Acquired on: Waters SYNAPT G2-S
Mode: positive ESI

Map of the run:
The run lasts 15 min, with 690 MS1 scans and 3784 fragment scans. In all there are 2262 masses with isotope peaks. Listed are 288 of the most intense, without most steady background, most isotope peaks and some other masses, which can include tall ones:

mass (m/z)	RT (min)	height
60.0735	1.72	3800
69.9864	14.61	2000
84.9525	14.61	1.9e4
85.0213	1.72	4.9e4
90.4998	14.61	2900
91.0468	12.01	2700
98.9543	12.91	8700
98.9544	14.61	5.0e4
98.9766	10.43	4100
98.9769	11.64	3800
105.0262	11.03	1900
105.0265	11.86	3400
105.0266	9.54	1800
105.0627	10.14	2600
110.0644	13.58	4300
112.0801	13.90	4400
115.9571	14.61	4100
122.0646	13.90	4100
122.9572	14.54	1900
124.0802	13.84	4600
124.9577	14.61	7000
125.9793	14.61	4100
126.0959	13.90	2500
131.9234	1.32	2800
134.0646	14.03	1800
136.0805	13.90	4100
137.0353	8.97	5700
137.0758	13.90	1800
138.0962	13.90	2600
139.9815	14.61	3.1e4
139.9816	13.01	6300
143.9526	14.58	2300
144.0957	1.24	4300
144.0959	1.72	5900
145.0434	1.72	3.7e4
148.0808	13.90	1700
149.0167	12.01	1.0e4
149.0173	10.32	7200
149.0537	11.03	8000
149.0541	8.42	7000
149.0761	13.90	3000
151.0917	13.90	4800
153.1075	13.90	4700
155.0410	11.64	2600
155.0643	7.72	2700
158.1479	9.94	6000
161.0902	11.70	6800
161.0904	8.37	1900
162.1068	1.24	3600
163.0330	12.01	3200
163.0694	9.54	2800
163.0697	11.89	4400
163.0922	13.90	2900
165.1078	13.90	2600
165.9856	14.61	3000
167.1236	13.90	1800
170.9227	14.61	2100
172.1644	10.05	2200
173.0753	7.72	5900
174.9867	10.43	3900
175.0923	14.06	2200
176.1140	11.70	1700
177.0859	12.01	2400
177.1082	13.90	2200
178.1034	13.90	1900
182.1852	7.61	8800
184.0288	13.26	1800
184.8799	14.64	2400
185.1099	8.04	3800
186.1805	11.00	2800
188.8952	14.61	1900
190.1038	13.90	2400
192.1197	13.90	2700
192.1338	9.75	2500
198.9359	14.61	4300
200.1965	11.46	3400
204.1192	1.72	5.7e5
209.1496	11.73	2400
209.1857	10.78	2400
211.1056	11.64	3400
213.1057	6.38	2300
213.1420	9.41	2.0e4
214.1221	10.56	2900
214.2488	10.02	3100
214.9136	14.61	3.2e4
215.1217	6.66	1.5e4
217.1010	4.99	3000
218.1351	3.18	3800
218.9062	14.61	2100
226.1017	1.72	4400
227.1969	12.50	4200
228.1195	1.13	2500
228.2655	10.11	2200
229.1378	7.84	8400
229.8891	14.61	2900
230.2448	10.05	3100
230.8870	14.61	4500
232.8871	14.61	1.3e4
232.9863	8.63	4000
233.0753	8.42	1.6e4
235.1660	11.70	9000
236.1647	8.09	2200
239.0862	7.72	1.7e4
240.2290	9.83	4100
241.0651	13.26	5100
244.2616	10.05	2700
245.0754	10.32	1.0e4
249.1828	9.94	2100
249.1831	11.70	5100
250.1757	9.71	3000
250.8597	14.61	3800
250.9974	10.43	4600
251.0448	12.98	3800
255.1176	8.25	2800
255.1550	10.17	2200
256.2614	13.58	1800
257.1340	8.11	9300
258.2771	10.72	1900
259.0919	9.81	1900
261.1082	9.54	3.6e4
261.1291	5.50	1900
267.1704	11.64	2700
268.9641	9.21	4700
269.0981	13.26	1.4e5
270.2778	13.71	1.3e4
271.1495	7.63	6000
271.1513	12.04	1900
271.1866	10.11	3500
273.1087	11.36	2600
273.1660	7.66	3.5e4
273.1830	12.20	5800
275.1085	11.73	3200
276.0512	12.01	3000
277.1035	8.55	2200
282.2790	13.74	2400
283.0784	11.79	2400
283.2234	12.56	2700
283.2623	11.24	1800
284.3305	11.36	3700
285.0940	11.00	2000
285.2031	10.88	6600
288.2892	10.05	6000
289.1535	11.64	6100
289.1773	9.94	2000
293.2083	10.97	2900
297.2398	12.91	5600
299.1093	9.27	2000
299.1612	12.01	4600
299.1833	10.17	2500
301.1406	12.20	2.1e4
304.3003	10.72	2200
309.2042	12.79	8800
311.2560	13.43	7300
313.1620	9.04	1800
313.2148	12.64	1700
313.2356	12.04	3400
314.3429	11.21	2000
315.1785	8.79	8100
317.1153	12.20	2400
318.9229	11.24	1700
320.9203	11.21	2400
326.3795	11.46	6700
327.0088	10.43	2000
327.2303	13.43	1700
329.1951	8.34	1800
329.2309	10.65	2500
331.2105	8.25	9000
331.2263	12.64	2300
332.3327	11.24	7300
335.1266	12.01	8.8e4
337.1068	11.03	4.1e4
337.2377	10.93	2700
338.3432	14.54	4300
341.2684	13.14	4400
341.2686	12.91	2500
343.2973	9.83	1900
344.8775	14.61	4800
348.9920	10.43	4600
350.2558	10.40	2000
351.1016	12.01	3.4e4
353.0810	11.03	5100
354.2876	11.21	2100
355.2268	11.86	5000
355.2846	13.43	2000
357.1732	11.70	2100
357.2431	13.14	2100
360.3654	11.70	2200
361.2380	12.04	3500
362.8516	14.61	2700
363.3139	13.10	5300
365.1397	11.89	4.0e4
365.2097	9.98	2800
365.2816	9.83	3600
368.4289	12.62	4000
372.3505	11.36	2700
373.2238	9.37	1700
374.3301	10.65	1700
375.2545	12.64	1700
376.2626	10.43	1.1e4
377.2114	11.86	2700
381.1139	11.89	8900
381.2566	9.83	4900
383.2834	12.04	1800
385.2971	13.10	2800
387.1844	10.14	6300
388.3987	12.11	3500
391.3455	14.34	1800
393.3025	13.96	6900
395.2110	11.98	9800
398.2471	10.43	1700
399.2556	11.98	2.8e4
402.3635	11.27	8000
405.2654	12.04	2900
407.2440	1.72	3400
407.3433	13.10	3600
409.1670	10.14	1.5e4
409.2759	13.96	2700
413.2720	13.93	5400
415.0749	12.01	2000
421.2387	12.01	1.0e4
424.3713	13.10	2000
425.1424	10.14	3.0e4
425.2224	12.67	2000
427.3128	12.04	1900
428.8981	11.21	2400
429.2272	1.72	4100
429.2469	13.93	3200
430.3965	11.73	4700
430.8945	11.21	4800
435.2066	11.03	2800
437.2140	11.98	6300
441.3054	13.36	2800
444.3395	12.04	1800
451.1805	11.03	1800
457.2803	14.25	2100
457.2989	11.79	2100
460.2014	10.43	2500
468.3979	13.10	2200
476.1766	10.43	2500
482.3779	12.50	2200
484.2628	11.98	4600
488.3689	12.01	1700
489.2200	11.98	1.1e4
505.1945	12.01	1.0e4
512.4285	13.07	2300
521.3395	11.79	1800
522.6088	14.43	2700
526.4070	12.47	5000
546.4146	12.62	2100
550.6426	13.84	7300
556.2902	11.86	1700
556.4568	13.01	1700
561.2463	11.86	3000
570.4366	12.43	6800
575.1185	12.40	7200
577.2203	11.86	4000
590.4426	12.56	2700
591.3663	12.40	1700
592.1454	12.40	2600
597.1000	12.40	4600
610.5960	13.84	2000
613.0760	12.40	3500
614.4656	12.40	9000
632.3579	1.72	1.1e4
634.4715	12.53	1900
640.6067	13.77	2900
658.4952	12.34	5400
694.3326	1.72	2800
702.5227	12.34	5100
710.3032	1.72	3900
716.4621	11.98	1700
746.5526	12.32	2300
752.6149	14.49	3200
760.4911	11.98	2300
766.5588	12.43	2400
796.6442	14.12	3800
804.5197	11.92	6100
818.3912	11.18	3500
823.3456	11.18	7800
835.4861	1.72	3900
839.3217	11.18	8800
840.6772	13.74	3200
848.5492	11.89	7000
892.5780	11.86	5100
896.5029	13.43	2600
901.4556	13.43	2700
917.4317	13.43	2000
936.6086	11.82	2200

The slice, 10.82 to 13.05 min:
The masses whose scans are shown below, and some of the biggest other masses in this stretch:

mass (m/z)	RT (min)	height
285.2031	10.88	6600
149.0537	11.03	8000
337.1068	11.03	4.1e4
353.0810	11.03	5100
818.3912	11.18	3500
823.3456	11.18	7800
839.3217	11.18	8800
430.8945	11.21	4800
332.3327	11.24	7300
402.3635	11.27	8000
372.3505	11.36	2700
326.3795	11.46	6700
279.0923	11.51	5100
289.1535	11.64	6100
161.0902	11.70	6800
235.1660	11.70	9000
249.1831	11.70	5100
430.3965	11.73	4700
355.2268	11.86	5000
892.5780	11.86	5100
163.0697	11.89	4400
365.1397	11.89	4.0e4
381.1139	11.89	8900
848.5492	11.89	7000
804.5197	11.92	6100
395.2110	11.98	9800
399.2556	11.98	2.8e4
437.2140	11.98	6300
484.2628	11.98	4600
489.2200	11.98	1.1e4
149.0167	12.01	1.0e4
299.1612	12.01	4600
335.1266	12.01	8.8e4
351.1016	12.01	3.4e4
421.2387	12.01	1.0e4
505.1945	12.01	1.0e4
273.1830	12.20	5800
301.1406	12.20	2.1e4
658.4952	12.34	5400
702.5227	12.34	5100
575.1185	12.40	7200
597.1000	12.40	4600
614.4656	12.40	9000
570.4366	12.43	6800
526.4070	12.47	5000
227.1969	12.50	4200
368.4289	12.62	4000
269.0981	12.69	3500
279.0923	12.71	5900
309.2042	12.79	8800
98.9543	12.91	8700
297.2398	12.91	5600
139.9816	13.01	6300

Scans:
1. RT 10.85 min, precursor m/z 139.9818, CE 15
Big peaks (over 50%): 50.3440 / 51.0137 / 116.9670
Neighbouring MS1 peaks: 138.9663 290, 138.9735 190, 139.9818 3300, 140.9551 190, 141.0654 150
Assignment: Likely inorganic or metal-containing ion. This scan alone may not settle the call.

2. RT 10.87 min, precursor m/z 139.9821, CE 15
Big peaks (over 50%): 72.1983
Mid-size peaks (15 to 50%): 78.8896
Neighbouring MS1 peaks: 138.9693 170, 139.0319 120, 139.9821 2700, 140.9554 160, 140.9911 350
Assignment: Likely inorganic or metal-containing ion. This scan alone may not settle the call.

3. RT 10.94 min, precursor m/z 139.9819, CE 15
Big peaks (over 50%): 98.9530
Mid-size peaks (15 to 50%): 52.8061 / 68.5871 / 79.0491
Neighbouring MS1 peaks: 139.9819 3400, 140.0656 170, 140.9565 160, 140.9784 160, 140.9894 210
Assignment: Likely inorganic or metal-containing ion. This scan alone may not settle the call.

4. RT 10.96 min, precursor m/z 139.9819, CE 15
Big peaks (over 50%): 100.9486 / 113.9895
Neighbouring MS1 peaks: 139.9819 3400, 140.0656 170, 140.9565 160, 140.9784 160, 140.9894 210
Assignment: Likely inorganic or metal-containing ion. This scan alone may not settle the call.

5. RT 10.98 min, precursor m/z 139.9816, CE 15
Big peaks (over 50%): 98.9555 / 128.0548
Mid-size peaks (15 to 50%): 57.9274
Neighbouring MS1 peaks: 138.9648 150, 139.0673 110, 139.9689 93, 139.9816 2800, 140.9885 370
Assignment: Likely inorganic or metal-containing ion. This scan alone may not settle the call.

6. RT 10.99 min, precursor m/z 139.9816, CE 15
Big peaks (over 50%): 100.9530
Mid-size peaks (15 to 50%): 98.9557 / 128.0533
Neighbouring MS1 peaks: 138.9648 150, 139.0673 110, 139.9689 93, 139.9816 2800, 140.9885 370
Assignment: Likely inorganic or metal-containing ion. This scan alone may not settle the call.

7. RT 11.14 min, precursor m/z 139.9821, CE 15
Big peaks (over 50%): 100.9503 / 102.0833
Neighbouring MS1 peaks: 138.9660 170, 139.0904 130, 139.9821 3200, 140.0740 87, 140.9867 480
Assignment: Likely inorganic or metal-containing ion. This scan alone may not settle the call.

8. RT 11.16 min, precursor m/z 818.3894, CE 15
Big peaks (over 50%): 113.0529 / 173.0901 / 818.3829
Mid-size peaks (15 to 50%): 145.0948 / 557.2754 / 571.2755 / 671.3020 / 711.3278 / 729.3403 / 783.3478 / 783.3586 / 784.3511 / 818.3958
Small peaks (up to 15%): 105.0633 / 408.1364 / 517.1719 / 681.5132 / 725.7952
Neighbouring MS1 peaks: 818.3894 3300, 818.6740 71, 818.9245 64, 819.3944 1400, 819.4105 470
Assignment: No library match. No confident formula. Losses from the precursor: H2O + NH3 to 783.3478.

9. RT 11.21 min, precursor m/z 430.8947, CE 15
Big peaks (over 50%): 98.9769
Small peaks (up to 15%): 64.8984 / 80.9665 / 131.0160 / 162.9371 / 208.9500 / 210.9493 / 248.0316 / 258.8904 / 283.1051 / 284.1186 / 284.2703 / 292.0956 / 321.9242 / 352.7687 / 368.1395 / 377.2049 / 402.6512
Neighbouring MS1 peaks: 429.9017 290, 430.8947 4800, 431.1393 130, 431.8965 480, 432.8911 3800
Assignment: Likely inorganic or metal-containing ion. This scan alone may not settle the call.

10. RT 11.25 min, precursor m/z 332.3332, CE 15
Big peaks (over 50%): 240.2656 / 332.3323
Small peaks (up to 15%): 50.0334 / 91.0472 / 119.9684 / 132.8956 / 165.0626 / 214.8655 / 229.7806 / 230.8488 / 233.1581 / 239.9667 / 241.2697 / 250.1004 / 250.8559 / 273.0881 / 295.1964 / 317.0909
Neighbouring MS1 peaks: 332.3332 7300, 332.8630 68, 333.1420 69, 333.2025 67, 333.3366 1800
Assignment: Tentatively Benzyl-dimethyl-tetradecylammonium, CCCCCCCCCCCCCC[N+](C)(C)Cc1ccccc1 or a related isomer (C23H42N, [M]+).
Fragment ions:
  240.2656 C16H34N+ (loss of C7H8)
  332.3323 C23H42N+ precursor

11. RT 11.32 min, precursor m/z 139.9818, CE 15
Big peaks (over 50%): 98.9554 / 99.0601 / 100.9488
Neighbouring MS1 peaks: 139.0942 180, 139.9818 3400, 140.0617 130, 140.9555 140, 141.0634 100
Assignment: Likely inorganic or metal-containing ion. This scan alone may not settle the call.

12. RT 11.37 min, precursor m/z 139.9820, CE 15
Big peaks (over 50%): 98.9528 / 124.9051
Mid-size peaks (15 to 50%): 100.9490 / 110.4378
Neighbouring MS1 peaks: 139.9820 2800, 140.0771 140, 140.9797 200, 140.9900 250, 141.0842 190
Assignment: Likely inorganic or metal-containing ion. This scan alone may not settle the call.

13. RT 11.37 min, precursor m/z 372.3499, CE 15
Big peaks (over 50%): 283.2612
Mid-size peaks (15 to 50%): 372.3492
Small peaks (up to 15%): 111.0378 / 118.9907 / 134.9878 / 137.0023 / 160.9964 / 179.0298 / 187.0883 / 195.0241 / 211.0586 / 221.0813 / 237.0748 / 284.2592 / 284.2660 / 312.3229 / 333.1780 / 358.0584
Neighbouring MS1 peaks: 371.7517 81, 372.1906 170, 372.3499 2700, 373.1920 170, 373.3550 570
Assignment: Tentative composition C22H46NO3+. This spectrum alone may not be enough to confirm it.
Fragment ions:
  283.2612 C18H35O2+ (loss of C4H11NO)
  284.2592 C17H34NO2+ (loss of C5H12O)
  312.3229 C20H42NO+ (loss of C2H4O2)
  372.3492 C22H46NO3+ precursor

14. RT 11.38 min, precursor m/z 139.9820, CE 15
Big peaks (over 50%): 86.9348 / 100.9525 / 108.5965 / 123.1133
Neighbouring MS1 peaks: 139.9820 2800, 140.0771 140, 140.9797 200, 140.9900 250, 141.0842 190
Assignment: Likely inorganic or metal-containing ion. This scan alone may not settle the call.

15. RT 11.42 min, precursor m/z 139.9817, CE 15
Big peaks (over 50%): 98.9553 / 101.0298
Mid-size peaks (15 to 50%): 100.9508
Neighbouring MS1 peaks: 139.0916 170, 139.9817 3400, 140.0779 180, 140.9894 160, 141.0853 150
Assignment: Likely inorganic or metal-containing ion. This scan alone may not settle the call.

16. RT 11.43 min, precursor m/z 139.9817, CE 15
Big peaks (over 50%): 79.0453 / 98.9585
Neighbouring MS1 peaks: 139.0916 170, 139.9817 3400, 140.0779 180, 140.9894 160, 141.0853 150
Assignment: Likely inorganic or metal-containing ion. This scan alone may not settle the call.

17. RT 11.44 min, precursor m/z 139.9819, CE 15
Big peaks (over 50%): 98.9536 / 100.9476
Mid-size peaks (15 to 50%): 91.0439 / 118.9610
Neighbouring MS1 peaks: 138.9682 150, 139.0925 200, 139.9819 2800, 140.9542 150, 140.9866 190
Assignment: Likely inorganic or metal-containing ion. This scan alone may not settle the call.

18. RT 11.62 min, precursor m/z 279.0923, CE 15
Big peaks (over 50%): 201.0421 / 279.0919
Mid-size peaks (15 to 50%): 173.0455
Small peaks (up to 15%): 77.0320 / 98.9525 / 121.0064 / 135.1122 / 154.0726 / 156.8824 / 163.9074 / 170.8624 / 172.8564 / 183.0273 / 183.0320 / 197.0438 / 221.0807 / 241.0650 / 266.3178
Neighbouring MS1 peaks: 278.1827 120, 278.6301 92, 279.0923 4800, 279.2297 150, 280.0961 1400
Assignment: The ion is C18H16OP+. Some main peaks are unassigned, so the spectrum may be mixed.

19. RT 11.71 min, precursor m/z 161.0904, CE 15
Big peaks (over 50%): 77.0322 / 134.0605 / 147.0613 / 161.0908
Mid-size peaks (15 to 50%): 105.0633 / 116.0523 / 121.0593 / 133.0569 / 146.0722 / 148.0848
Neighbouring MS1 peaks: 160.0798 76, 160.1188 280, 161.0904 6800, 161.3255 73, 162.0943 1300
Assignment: Tentative composition C6H13N2O3+. This scan alone may not settle the call. Some main peaks are unassigned, so the spectrum may be mixed.

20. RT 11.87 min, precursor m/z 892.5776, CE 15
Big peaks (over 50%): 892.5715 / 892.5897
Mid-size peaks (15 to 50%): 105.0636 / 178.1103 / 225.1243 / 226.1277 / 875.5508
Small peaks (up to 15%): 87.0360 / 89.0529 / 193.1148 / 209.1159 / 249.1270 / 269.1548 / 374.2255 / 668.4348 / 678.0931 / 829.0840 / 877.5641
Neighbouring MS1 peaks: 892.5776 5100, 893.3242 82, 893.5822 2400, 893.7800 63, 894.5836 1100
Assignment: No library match. No confident formula. Losses from the precursor: NH3 to 875.5508.

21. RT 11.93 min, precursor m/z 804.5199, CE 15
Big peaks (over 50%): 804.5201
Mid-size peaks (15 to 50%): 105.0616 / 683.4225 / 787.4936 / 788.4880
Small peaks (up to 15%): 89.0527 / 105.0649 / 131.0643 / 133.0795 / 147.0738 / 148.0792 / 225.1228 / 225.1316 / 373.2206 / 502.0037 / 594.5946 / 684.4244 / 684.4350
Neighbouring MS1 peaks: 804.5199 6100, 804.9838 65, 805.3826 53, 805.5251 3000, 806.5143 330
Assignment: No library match. No confident formula. Losses from the precursor: NH3 to 787.4936.

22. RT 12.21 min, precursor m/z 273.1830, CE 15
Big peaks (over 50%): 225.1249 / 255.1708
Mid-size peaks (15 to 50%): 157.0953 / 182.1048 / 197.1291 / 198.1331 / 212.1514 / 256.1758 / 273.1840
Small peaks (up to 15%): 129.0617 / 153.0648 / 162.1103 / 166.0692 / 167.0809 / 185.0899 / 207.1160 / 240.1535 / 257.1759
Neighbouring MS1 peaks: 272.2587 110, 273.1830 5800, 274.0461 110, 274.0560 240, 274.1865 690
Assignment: [M+H]+ of C18H24O2; probably Galaxolidone, CC1COC(=O)c2cc3c(cc21)C(C)(C)C(C)C3(C)C or a near isomer.

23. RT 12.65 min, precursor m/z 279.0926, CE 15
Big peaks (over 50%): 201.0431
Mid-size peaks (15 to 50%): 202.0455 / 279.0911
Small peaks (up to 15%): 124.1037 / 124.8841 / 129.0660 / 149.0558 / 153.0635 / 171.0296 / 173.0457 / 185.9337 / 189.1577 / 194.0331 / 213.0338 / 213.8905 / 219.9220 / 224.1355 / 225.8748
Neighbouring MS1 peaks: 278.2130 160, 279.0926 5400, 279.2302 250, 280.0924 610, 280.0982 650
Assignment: Tentatively Triphenylphosphine oxide, O=P(c1ccccc1)(c1ccccc1)c1ccccc1 (C18H15OP, [M+H]+). Some main peaks are unassigned, so the spectrum may be mixed.

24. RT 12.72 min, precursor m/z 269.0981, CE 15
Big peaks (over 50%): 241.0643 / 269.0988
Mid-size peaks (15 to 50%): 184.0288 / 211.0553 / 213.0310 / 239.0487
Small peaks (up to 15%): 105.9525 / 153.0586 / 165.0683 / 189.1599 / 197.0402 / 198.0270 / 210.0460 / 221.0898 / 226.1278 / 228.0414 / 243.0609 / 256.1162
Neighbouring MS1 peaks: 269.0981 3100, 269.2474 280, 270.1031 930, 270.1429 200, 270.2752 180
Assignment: Tentative composition C17H17OS+. This scan alone may not settle the call. Some main peaks are unassigned, so the spectrum may be mixed.

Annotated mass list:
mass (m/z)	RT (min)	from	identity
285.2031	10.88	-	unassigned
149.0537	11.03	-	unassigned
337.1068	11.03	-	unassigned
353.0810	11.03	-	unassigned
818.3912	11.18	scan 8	unassigned
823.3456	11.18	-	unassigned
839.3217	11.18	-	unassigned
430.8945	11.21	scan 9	probably an inorganic or metal-containing ion
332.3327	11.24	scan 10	tentatively Benzyl-dimethyl-tetradecylammonium or an isomer, C23H42N [M]+, usually a lab contaminant
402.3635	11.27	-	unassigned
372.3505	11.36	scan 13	tentatively C22H46NO3+
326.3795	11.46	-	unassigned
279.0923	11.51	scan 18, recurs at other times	probably C18H16OP+ (the spectrum may be mixed) (perhaps background, or a peak's tail)
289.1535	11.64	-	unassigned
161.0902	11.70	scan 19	tentatively C6H13N2O3+ (the spectrum may be mixed)
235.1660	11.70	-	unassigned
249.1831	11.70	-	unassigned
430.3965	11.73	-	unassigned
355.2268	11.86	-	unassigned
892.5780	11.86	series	probably an ethoxylated polymer, in a series with steps of C2H4O
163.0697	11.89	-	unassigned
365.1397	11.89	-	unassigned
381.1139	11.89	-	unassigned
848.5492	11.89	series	probably an ethoxylated polymer, in a series with steps of C2H4O
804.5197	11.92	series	probably an ethoxylated polymer, in a series with steps of C2H4O
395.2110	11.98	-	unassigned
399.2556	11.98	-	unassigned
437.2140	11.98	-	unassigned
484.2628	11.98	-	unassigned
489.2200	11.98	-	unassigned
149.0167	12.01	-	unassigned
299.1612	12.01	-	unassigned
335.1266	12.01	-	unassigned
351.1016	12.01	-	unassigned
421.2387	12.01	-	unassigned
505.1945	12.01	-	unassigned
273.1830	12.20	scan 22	likely Galaxolidone or an isomer, C18H24O2 [M+H]+, usually a lab contaminant
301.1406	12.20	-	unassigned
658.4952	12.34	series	probably an ethoxylated polymer, in a series with steps of C2H4O
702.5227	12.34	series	probably an ethoxylated polymer, in a series with steps of C2H4O
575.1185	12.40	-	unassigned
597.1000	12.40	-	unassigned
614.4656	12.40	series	probably an ethoxylated polymer, in a series with steps of C2H4O
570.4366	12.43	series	probably an ethoxylated polymer, in a series with steps of C2H4O
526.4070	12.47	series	probably an ethoxylated polymer, in a series with steps of C2H4O
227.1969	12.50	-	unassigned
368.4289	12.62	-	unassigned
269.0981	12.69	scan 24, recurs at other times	tentatively C17H17OS+ (the spectrum may be mixed) (perhaps background, or a peak's tail)
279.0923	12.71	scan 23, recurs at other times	tentatively Triphenylphosphine oxide, C18H15OP [M+H]+ (the spectrum may be mixed), usually a lab contaminant (perhaps background, or a peak's tail)
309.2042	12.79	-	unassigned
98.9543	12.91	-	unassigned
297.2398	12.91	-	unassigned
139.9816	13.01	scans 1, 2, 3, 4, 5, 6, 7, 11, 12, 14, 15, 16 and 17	probably an inorganic or metal-containing ion